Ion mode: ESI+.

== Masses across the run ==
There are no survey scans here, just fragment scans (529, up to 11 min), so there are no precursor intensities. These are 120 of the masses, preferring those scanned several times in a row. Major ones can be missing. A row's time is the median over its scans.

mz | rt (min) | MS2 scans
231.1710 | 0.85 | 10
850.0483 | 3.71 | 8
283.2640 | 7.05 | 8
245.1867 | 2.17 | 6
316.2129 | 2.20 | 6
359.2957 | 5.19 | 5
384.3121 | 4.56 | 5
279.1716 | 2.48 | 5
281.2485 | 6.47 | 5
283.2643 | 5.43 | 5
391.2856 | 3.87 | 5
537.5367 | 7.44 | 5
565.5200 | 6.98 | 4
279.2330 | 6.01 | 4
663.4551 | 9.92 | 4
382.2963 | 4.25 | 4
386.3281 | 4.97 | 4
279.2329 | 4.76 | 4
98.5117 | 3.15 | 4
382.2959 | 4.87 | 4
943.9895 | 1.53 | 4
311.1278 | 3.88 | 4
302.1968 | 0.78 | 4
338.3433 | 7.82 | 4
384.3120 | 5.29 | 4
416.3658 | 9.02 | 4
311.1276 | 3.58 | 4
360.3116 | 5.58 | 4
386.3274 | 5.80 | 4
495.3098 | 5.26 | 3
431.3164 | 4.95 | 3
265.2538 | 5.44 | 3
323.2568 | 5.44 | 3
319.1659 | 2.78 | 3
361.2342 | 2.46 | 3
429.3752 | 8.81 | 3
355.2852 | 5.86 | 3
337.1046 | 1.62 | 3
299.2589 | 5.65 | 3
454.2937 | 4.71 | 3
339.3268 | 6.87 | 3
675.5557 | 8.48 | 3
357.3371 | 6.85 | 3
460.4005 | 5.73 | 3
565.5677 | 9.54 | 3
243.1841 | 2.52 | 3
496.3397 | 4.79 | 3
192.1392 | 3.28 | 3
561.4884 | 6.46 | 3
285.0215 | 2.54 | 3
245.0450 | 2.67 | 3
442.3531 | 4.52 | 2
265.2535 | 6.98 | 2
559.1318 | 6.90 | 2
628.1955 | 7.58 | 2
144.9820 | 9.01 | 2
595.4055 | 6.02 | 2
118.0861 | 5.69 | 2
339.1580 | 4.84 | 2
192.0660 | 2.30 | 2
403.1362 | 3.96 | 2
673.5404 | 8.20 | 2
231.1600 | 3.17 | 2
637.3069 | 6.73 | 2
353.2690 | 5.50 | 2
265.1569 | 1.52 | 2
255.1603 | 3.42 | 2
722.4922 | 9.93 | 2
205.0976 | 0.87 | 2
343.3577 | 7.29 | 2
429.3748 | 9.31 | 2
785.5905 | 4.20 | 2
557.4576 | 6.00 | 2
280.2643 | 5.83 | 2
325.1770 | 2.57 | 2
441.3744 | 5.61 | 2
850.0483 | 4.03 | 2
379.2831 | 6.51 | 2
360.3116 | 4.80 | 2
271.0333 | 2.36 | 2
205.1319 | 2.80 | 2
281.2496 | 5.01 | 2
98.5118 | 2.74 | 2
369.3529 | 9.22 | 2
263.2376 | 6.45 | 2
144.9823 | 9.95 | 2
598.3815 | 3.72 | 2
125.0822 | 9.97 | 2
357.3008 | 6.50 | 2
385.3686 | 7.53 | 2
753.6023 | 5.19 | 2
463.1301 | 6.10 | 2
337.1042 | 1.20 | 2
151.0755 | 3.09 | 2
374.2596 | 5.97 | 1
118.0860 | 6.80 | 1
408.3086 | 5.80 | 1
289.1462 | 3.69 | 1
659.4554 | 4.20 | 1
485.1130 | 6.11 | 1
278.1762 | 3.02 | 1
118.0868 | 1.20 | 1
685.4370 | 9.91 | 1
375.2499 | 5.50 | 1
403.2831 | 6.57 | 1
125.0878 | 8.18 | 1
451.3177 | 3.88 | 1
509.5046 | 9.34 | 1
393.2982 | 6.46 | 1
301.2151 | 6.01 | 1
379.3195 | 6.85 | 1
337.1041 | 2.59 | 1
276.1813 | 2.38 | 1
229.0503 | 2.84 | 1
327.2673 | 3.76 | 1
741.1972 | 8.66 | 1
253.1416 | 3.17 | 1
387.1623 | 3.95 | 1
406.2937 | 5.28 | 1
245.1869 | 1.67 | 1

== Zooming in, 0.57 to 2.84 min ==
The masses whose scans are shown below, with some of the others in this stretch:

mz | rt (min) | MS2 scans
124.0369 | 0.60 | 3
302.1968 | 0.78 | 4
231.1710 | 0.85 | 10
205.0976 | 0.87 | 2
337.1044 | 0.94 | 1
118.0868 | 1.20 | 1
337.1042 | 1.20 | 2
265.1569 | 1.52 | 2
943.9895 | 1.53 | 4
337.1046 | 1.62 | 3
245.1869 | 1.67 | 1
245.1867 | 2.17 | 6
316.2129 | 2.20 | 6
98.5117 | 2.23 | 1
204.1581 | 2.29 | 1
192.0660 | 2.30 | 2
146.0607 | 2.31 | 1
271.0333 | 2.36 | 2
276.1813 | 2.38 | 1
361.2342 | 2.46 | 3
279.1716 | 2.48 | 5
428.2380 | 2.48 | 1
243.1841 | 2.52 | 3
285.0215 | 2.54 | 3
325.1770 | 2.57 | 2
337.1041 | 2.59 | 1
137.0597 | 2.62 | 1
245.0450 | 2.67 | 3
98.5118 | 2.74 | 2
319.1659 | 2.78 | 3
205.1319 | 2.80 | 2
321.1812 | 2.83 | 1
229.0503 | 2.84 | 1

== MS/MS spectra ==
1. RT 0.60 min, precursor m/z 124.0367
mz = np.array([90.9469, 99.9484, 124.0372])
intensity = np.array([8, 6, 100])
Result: Tentative composition C4H7NNaO2+. This scan alone may not settle the call.

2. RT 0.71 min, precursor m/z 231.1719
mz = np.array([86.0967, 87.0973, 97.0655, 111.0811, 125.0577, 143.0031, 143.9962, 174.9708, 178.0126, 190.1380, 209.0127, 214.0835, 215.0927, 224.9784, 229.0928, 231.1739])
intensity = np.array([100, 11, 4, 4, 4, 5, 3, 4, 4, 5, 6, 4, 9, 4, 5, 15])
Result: Ion C11H23N2O3+, likely [M+H]+ of C11H22N2O3; structure open. Class: Carboxylic acids and derivatives. This scan alone may not settle the call.
Peaks: 86.0967 C5H12N+; 97.0655 C6H9O+; 111.0811 C7H11O+

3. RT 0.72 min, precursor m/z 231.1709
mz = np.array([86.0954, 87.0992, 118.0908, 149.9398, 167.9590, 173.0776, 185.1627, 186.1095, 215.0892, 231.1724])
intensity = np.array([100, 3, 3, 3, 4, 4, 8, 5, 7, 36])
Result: Ion C11H23N2O3+, likely [M+H]+ of C11H22N2O3; structure open. Class: Carboxylic acids and derivatives. This scan alone may not settle the call.
Peaks: 86.0954 C5H12N+; 231.1724 C11H23N2O3+ precursor

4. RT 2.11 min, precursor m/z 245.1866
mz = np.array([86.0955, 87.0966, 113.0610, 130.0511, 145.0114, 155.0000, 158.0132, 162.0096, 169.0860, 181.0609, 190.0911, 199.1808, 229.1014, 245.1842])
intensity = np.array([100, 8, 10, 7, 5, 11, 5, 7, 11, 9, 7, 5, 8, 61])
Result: Ion C12H25N2O3+, likely [M+H]+ of C12H24N2O3; structure open.
Ranked candidates for C12H24N2O3 [M+H]+: Leucylleucine, CC(C)CC(N)C(=O)NC(CC(C)C)C(=O)O 12%; H-Leu-Ile-OH, CCC(C)C(NC(=O)C(N)CC(C)C)C(=O)O 8%; H-Ile-Leu-OH, CCC(C)C(N)C(=O)NC(CC(C)C)C(=O)O 5%; 2-(2-aminohexanoylamino)-4-methylpentanoic acid, CCCCC(N)C(=O)NC(CC(C)C)C(=O)O 5%; Isoleucylisoleucine, CCC(C)C(N)C(=O)NC(C(=O)O)C(C)CC 3%; something else 67%
Peaks: 86.0955 C5H12N+; 199.1808 C11H23N2O+ (loss of CH2O2); 245.1842 C12H25N2O3+ precursor

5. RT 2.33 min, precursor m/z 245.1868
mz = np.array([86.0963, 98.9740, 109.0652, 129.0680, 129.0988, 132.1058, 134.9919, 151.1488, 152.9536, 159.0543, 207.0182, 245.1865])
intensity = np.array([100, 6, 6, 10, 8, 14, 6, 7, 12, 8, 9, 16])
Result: Ion C12H25N2O3+, likely [M+H]+ of C12H24N2O3; structure open.
Ranked candidates for C12H24N2O3 [M+H]+: Leucylleucine, CC(C)CC(N)C(=O)NC(CC(C)C)C(=O)O 29%; H-Leu-Ile-OH, CCC(C)C(NC(=O)C(N)CC(C)C)C(=O)O 5%; H-Ile-Leu-OH, CCC(C)C(N)C(=O)NC(CC(C)C)C(=O)O 3%; something else 63%
Peaks: 86.0963 C5H12N+; 109.0652 C7H9O+; 151.1488 C11H19+ (loss of CH6N2O3); 245.1865 C12H25N2O3+ precursor

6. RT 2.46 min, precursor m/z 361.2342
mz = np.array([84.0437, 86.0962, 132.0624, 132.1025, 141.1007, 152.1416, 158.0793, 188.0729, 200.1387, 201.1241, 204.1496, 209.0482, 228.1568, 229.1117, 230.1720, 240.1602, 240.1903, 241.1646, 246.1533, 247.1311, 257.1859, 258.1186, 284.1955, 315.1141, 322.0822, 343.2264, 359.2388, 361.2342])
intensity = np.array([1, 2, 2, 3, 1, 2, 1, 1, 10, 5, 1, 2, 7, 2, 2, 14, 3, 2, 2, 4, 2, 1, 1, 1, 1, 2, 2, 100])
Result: Low-mass fragments fit 132.1025 C6H14NO2+, 86.0962 C5H12N+, 84.0437 C4H6NO+. No confident formula. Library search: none.

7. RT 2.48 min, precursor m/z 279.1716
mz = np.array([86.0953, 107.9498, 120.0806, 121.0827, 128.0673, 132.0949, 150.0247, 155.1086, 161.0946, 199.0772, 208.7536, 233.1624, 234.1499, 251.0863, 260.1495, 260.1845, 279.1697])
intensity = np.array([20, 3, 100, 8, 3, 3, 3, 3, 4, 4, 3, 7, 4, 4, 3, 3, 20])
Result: Ion C15H23N2O3+, likely [M+H]+ of C15H22N2O3; structure open. This scan alone may not settle the call.
Ranked candidates for C15H22N2O3 [M+H]+: H-Leu-Phe-OH, CC(C)CC(N)C(=O)NC(Cc1ccccc1)C(=O)O 13%; H-Ile-Phe, CCC(C)C(N)C(=O)NC(Cc1ccccc1)C(=O)O 5%; something else 82%
Peaks: 86.0953 C5H12N+; 120.0806 C8H10N+; 234.1499 C14H20NO2+ (loss of CH3NO); 279.1697 C15H23N2O3+ precursor

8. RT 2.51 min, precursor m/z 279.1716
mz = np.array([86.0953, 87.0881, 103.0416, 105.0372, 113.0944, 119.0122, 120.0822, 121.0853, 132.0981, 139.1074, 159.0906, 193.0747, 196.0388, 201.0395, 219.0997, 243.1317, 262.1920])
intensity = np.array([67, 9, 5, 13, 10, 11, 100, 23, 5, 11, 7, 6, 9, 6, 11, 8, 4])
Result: The ion is C15H23N2O3+. This scan alone may not settle the call.

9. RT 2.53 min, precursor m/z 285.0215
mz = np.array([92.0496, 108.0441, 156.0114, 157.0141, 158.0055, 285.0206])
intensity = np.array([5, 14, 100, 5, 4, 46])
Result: Sulfachloropyridazine, Nc1ccc(S(=O)(=O)Nc2ccc(Cl)nn2)cc1; C10H9ClN4O2S, [M+H]+. No standard was run.
Ranked candidates for C10H9ClN4O2S [M+H]+: Sulfachloropyridazine, Nc1ccc(S(=O)(=O)Nc2ccc(Cl)nn2)cc1 90%; Sulfaclozine, Nc1ccc(S(=O)(=O)Nc2cncc(Cl)n2)cc1 4%; something else 6%
Peaks: 92.0496 C6H6N+ from *c1ccc(N)cc1; 108.0441 C6H6NO+; 156.0114 C6H6NO2S+ from *S(=O)(=O)c1ccc(N)cc1; 285.0206 C10H10ClN4O2S+ precursor

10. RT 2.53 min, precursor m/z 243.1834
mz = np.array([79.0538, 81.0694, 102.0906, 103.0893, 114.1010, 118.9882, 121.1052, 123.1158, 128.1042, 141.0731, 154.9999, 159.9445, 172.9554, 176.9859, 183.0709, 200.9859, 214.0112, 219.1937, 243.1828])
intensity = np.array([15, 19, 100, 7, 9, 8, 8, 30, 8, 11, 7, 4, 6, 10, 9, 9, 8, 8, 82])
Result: Low-mass fragments fit 81.0694 C6H9+, 79.0538 C6H7+. No confident formula. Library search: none.

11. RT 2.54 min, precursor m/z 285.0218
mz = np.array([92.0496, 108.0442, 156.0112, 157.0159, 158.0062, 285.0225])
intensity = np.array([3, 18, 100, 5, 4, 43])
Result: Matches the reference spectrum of Sulfachloropyridazine. Formula C10H9ClN4O2S, ion [M+H]+, structure Nc1ccc(S(=O)(=O)Nc2ccc(Cl)nn2)cc1. Alternative with the same formula: Sulfaclozine (Nc1ccc(S(=O)(=O)Nc2cncc(Cl)n2)cc1).
Peaks: 92.0496 C6H6N+; 108.0442 C6H6NO+; 156.0112 C6H6NO2S+; 285.0225 C10H10ClN4O2S+ precursor

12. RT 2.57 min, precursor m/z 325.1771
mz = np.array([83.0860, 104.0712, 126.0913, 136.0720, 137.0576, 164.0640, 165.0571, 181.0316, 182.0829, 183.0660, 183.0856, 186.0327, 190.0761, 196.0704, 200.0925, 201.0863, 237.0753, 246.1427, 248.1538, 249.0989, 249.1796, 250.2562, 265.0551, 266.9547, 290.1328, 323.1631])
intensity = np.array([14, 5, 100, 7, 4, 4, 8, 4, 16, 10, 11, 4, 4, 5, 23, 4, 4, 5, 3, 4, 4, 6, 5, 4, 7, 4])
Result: Tentative composition C16H25N2O5+.
Peaks: 83.0860 C6H11+; 104.0712 C4H10NO2+; 126.0913 C7H12NO+; 183.0660 C9H11O4+; 200.0925 C9H14NO4+; 201.0863 C8H13N2O4+; 237.0753 C12H13O5+ (loss of C4H12N2)

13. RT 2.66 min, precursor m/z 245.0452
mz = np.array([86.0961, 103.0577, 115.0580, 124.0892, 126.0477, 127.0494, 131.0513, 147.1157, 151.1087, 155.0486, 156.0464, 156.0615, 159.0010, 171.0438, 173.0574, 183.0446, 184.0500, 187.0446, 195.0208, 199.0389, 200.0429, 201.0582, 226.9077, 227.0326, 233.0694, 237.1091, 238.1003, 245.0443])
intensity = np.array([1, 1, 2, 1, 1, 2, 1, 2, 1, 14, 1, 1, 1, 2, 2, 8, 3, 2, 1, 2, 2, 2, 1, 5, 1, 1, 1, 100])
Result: Ion C13H9O5+, likely [M+H]+ of C13H8O5; structure open. This scan alone may not settle the call.
Peaks: 155.0486 C11H7O+ (loss of C2H2O4); 171.0438 C11H7O2+ (loss of C2H2O3); 183.0446 C12H7O2+ (loss of CH2O3); 199.0389 C12H7O3+ (loss of CH2O2); 227.0326 C13H7O4+ (loss of H2O); 245.0443 C13H9O5+ precursor

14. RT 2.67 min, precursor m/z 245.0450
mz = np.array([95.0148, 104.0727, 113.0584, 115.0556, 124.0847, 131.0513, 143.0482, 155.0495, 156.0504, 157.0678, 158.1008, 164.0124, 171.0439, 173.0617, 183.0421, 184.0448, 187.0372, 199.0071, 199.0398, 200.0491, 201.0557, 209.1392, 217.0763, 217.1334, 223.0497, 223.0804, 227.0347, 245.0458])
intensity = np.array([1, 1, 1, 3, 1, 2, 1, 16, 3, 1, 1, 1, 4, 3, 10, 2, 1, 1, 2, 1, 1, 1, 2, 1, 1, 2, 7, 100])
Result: The ion is C13H9O5+. This scan alone may not settle the call.
Peaks: 143.0482 C10H7O+; 155.0495 C11H7O+ (loss of C2H2O4); 171.0439 C11H7O2+ (loss of C2H2O3); 199.0398 C12H7O3+ (loss of CH2O2); 201.0557 C12H9O3+ (loss of CO2); 227.0347 C13H7O4+ (loss of H2O); 245.0458 C13H9O5+ precursor

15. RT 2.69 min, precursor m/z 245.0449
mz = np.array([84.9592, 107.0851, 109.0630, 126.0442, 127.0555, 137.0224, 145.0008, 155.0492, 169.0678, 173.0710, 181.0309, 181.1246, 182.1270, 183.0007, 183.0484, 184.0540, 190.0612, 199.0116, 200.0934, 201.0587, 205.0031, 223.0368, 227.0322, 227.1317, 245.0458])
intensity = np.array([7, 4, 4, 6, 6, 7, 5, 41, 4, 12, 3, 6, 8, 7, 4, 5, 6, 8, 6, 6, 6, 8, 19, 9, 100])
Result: The ion is C13H9O5+.

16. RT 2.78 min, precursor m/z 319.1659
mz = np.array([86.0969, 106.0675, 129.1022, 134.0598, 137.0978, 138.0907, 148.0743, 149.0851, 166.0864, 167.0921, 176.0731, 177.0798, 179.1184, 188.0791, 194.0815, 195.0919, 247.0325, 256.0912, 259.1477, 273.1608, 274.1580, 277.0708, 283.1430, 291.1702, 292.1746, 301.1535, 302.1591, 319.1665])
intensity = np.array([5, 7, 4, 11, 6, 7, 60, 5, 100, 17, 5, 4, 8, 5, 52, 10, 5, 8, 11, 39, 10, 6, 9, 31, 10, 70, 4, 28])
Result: Ion C17H23N2O4+, likely [M+H]+ of C17H22N2O4; structure open.
Peaks: 86.0969 C5H12N+; 129.1022 C6H13N2O+; 134.0598 C8H8NO+; 138.0907 C8H12NO+; 166.0864 C9H12NO2+; 179.1184 C10H15N2O+; 194.0815 C10H12NO3+; 273.1608 C16H21N2O2+ (loss of CH2O2); 283.1430 C17H19N2O2+ (loss of 2 H2O); 291.1702 C16H23N2O3+ (loss of CO); 301.1535 C17H21N2O3+ (loss of H2O); 319.1665 C17H23N2O4+ precursor

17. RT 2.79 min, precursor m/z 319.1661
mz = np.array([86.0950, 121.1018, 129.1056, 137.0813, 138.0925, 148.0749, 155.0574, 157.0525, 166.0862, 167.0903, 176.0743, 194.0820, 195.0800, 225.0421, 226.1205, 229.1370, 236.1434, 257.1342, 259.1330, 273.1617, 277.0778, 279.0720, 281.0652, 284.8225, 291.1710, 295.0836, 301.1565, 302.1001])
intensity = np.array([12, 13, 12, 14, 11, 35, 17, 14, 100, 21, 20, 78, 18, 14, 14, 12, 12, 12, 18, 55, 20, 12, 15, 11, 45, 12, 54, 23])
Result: Ion C17H23N2O4+, likely [M+H]+ of C17H22N2O4; structure open.
Ranked candidates for C17H22N2O4 [M+H]+: CCc1c(Cc2[nH]c(C(=O)O)c(C)c2CC)[nH]c(C(=O)O)c1C 15%; something else 85%
Peaks: 121.1018 C9H13+; 137.0813 C5H13O4+; 148.0749 C9H10NO+; 155.0574 C7H9NO3+•; 157.0525 C10H7NO+•; 166.0862 C9H12NO2+; 194.0820 C10H12NO3+; 195.0800 C14H11O+; 226.1205 C12H18O4+•; 259.1330 C16H19O3+ (loss of CH4N2O); 291.1710 C16H23N2O3+ (loss of CO)

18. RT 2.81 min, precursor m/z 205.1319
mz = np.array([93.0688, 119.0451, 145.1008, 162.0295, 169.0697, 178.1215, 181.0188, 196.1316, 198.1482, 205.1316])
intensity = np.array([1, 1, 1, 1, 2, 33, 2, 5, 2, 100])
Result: Tentative composition C10H18N2NaO+. This scan alone may not settle the call.

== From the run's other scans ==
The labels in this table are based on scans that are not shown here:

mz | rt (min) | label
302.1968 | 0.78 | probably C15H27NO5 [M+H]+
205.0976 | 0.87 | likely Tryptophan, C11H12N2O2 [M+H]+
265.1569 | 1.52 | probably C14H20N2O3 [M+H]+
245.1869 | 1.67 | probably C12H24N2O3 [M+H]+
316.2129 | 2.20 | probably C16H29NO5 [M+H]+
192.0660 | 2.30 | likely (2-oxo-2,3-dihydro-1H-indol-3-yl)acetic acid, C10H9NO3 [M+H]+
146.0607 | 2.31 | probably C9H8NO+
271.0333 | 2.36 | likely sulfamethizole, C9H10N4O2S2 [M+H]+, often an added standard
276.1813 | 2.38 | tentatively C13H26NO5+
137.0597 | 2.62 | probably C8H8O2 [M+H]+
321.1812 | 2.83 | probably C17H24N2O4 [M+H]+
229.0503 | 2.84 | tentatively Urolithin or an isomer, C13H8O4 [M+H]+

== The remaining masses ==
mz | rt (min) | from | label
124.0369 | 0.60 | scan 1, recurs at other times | tentatively C4H7NNaO2+ (perhaps background, or a peak's tail)
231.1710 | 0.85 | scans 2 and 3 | probably C11H22N2O3 [M+H]+
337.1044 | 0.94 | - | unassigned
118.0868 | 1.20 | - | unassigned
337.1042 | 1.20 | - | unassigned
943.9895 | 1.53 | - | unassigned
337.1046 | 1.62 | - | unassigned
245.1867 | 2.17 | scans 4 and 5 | probably C12H24N2O3 [M+H]+
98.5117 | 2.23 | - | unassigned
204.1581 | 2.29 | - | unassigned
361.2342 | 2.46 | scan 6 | unassigned
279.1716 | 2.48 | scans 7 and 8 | probably C15H22N2O3 [M+H]+
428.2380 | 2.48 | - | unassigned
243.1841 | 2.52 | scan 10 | unassigned
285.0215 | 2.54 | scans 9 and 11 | Sulfachloropyridazine, C10H9ClN4O2S [M+H]+, often an added standard
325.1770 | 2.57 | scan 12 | tentatively C16H25N2O5+
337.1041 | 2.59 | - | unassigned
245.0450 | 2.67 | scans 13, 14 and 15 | probably C13H8O5 [M+H]+
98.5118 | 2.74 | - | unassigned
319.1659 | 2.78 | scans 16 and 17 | probably C17H22N2O4 [M+H]+
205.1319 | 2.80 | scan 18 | tentatively C10H18N2NaO+